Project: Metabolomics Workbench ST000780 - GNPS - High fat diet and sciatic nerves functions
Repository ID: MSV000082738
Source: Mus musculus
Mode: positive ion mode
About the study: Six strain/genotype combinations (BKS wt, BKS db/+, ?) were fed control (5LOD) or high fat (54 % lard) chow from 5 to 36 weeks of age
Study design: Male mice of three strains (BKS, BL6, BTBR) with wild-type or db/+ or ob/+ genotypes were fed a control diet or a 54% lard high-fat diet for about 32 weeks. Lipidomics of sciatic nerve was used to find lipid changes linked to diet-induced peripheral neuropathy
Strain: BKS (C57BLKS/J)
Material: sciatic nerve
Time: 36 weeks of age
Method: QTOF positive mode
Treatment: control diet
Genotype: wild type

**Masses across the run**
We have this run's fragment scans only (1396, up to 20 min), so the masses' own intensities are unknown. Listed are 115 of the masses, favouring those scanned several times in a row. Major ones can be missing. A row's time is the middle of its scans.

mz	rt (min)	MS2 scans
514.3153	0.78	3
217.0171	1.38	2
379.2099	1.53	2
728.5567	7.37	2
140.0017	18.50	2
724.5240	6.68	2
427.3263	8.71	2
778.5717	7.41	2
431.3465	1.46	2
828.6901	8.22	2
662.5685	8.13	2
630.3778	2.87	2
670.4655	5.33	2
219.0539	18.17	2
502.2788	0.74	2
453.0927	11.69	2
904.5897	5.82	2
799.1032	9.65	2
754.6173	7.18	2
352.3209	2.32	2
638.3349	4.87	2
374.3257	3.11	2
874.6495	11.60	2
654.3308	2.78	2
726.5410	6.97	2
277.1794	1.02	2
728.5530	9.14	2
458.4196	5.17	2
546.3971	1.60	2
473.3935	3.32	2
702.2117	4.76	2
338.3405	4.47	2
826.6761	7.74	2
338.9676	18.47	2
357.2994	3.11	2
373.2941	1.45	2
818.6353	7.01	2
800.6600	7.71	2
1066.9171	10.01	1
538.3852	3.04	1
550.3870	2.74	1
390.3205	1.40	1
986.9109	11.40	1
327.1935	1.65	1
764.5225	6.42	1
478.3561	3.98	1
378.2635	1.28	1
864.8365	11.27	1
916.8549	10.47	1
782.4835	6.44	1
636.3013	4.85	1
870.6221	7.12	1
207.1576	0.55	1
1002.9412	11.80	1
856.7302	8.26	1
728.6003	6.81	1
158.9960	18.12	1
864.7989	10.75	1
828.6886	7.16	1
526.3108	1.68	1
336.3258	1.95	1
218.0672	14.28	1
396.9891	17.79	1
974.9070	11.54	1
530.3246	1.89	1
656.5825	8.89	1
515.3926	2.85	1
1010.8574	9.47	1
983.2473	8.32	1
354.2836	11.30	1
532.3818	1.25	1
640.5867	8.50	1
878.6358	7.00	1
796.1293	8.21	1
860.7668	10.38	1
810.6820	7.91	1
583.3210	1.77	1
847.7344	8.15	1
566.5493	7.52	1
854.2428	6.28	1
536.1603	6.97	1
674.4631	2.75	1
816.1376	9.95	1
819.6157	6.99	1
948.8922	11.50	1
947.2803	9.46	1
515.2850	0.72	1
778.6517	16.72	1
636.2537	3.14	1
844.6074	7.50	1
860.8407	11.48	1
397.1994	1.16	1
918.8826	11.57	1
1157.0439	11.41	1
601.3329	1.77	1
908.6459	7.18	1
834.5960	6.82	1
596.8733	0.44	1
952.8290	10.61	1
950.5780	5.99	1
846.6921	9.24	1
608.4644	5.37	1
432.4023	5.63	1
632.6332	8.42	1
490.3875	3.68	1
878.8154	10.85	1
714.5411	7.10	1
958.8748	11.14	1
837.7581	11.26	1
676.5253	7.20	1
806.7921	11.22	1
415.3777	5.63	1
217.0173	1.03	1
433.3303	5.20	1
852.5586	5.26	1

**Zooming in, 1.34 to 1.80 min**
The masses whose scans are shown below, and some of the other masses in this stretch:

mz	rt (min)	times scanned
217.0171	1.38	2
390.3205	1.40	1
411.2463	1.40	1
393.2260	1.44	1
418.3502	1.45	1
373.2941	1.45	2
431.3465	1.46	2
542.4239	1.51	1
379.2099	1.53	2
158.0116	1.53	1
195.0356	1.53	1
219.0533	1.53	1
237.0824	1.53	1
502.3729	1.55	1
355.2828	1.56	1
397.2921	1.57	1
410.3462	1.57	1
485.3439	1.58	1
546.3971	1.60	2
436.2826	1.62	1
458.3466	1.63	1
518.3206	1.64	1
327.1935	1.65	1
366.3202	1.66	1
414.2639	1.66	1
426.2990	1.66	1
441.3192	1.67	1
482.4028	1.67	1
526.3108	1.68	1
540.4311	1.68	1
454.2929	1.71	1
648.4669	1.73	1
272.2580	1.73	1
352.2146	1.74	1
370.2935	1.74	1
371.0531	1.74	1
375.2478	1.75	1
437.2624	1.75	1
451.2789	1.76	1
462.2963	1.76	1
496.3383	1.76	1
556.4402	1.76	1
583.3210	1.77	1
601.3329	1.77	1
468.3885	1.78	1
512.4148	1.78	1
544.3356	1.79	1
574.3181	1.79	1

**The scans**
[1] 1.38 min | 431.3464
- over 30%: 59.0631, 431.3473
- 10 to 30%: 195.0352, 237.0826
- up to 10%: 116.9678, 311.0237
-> Composition C23H47N2O5+; not identified further. Another ion of the same compound would help confirm this. Much of the strong signal is not assigned to this ion.

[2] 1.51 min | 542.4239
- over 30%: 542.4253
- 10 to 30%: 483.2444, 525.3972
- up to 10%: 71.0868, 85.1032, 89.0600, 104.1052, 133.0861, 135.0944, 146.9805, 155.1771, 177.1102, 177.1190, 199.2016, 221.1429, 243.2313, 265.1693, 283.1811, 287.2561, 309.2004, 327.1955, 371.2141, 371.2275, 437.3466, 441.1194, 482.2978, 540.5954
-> Losses from the precursor: NH3 to 525.3972. Tentatively CCCCCCCCCCCOCCOCCOCCOCCOCCOCCOCCOCCO or a related isomer (C27H56O9, [M+NH4]+). (p = 0.56) Likely class: Organooxygen compounds.

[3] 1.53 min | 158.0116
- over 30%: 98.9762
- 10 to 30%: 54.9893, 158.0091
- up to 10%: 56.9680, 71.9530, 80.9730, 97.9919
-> Likely inorganic or metal-containing ion. (p = 0.80)

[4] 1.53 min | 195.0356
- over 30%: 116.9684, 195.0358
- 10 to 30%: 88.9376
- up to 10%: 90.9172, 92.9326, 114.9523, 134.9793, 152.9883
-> Likely inorganic or metal-containing ion. (p = 0.80)

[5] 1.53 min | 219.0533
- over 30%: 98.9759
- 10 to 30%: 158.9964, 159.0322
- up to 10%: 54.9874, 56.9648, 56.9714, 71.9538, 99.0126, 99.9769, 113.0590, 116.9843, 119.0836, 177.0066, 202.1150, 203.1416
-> Likely metal adduct ion. (p = 0.60)

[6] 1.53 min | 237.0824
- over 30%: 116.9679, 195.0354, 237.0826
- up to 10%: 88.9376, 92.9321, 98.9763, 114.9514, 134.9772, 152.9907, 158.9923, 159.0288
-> Likely inorganic or metal-containing ion. (p = 0.93)

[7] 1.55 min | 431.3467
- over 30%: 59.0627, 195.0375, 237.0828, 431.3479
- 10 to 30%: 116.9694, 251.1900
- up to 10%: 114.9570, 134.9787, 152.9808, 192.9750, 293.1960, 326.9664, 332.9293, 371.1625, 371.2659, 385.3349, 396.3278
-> Best ion formula, uncertain: C23H47N2O5+. Another ion of the same compound would help confirm this. Much of the strong signal is not assigned to this ion.

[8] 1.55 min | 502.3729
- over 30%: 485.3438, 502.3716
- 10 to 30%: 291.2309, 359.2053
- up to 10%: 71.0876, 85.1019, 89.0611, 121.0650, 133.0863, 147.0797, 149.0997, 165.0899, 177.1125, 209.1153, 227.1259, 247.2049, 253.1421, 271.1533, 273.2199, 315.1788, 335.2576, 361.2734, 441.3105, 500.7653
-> Assigned product ions: 359.2053 C18H31O7+, 247.2049 C17H27O+, 121.0650 C8H9O+. Ion C27H52NO7+, likely [M+NH4]+ of C27H48O7; structure open.

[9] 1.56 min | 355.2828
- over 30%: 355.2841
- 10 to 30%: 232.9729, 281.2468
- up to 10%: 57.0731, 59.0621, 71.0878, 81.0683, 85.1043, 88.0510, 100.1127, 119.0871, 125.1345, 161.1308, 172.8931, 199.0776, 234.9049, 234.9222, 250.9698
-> Best ion formula, uncertain: C21H39O4+.

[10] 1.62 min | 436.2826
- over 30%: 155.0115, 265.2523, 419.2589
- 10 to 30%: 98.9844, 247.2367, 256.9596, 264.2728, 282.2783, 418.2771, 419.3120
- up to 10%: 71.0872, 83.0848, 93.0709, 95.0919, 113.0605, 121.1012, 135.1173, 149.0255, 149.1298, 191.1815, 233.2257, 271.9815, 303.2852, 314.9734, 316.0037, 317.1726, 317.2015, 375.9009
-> Losses from the precursor: NH3 to 419.2589. By mass alone: 135.1173 C10H15+. Candidate ion formulas, none certain: C21H43NO6P+ 0.36. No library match.

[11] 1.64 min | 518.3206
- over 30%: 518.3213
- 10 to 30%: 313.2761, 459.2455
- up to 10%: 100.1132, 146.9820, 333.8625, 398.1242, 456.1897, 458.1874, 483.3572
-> Composition C24H50NNaO7P+; not identified further. Another ion of the same compound would help confirm this.

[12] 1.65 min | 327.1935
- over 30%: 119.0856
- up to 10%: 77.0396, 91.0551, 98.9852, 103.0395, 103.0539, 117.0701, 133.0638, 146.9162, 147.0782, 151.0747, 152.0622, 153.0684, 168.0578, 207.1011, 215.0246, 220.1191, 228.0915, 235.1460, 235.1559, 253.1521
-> Best ion formula, uncertain: C21H27O3+. (p = 0.68)

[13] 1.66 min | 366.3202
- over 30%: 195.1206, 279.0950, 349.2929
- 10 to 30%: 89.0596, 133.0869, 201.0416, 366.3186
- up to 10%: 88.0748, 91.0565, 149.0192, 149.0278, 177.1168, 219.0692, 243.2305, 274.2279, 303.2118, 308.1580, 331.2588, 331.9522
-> By mass alone: 133.0869 C6H13O3+, 89.0596 C4H9O2+. Formula: undetermined. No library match.

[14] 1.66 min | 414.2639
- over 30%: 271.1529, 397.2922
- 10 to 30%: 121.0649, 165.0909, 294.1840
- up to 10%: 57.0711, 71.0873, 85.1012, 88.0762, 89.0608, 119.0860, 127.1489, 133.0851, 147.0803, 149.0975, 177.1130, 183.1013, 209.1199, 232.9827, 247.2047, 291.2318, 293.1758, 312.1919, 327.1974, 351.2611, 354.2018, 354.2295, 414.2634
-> By mass alone: 89.0608 C4H9O2+, 88.0762 C4H10NO+. Formula: undetermined. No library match.

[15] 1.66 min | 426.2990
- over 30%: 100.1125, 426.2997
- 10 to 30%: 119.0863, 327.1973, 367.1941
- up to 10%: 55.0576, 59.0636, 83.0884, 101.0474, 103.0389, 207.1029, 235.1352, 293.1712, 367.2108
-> Best ion formula, uncertain: C27H40NO3+. (p = 0.85)

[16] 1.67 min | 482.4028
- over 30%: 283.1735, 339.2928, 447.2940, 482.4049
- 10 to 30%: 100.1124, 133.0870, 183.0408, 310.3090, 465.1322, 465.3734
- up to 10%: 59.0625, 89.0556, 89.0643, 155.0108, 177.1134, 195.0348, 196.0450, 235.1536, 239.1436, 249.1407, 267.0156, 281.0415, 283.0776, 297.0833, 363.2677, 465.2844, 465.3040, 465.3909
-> Best ion formula, uncertain: C25H56NO7+. The call may need more than this one scan.

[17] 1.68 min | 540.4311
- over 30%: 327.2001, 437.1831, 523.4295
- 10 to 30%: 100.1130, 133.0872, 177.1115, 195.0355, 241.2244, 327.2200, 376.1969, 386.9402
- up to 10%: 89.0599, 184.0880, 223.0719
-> By mass alone: 100.1130 C6H14N+, 89.0599 C4H9O2+. Formula: undetermined. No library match.

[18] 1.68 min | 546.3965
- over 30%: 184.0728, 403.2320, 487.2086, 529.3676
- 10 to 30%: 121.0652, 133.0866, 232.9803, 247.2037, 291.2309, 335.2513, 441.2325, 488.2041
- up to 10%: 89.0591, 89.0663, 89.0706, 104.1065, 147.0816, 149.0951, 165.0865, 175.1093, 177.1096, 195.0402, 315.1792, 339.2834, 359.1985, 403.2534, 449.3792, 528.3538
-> By mass alone: 133.0866 C6H13O3+, 121.0652 C8H9O+, 104.1065 C5H14NO+, 89.0706 C3H9N2O+. Formula: undetermined. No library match.

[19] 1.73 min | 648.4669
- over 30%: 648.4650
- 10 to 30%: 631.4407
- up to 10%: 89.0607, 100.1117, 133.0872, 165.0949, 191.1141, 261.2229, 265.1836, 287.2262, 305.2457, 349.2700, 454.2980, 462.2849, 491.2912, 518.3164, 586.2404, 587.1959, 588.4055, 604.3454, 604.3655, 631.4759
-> Losses from the precursor: NH3 to 631.4407. Best ion formula, uncertain: C34H66NO10+. A better scan would help confirm this.

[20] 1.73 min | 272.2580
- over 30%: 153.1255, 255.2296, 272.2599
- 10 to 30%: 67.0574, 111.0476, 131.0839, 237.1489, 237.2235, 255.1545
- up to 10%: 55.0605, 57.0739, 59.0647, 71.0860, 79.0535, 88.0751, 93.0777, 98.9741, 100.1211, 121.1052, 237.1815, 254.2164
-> Composition C16H34NO2+; not identified further. A better scan would help confirm this.

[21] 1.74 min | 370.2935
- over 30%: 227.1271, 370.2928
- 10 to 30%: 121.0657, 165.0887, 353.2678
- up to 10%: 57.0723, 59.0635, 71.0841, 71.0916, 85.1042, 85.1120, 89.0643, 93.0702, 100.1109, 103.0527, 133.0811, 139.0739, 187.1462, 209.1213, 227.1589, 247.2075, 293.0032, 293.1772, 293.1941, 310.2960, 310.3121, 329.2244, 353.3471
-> Losses from the precursor: NH3 to 353.2678. Ion C21H40NO4+, likely [M+NH4]+ of C21H36O4; structure open. A better scan would help confirm this. (p = 0.89).
Structure candidates for C21H36O4 [M+NH4]+, most likely first: CCCCCCC(C)(C)c1ccc(OCCOCCOCCO)cc1: 0.24; not listed: 0.76

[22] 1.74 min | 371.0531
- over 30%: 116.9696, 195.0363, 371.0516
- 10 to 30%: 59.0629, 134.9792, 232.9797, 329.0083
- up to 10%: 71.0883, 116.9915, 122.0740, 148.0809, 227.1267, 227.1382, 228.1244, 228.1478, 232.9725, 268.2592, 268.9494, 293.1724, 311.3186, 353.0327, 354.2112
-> Likely metal adduct ion. A better scan would help confirm this. (p = 0.68)

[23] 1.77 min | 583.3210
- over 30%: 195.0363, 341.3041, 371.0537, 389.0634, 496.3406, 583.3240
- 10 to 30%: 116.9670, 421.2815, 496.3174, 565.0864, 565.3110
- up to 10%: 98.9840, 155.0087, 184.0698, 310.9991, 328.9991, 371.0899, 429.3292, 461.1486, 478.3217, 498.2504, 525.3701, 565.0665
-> Losses from the precursor: H2O to 565.3110. Composition C27H52O11P+; not identified further. Another ion of the same compound would help confirm this.

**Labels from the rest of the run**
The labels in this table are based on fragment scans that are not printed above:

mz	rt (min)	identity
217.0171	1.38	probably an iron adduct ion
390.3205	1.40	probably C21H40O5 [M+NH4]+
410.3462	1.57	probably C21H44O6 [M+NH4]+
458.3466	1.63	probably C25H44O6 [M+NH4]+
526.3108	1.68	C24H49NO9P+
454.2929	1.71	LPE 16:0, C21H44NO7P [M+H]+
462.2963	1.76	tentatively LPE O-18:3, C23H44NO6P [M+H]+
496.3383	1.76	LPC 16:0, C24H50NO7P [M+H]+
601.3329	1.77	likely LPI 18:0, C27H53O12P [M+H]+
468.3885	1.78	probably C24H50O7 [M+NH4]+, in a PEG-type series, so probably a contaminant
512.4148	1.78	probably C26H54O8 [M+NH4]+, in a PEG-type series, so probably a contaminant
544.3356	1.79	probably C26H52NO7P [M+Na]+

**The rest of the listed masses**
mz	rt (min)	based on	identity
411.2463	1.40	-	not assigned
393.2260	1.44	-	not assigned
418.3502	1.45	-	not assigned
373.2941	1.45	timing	probably [M+H]+ of the molecule that gives 390.3205 (C21H40O5)
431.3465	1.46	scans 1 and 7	probably C23H47N2O5+ (the spectrum may be mixed)
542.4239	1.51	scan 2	tentatively CCCCCCCCCCCOCCOCCOCCOCCOCCOCCOCCOCCO or an isomer, C27H56O9 [M+NH4]+, usually a lab contaminant
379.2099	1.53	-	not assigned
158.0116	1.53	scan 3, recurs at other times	probably an inorganic or metal-containing ion (perhaps background, or a peak's tail)
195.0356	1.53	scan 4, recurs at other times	probably an inorganic or metal-containing ion (perhaps background, or a peak's tail)
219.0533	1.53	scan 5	probably a metal adduct ion
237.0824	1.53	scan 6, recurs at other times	probably an inorganic or metal-containing ion (perhaps background, or a peak's tail)
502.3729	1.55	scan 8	probably C27H48O7 [M+NH4]+
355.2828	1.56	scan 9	tentatively C21H39O4+
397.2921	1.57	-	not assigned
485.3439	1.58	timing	probably [M+H]+ of the molecule that gives 502.3729 (C27H48O7)
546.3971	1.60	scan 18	not assigned
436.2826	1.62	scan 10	not assigned
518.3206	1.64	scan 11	probably C24H50NNaO7P+
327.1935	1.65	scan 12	tentatively C21H27O3+
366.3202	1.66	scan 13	not assigned
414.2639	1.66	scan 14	not assigned
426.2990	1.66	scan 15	tentatively C27H40NO3+
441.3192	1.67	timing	probably [M+H]+ of the molecule that gives 458.3466 (C25H44O6)
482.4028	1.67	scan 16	tentatively C25H56NO7+, in a PEG-type series, so probably a contaminant
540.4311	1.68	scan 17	not assigned
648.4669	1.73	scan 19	tentatively C34H66NO10+
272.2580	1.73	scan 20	probably C16H34NO2+
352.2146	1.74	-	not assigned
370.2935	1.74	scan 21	probably C21H36O4 [M+NH4]+
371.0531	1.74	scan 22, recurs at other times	probably a metal adduct ion (perhaps background, or a peak's tail)
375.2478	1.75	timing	probably [M+Na]+ of the molecule that gives 370.2935 (C21H36O4)
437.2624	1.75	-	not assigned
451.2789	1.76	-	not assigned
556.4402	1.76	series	likely an ethoxylated polymer, one of a series with steps of C2H4O
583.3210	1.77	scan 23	probably C27H52O11P+
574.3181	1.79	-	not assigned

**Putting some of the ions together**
- At 1.40 min, 2 masses probably come from one molecule, C21H40O5: 390.3205 [M+NH4]+ and 373.2941 [M+H]+.
- At 1.55 min, 2 masses probably come from one molecule, C27H48O7: 502.3729 [M+NH4]+ and 485.3439 [M+H]+.
- At 1.63 min, 2 masses probably come from one molecule, C25H44O6: 458.3466 [M+NH4]+ and 441.3192 [M+H]+.
- At 1.74 min, 2 masses probably come from one molecule, C21H36O4: 370.2935 [M+NH4]+ and 375.2478 [M+Na]+.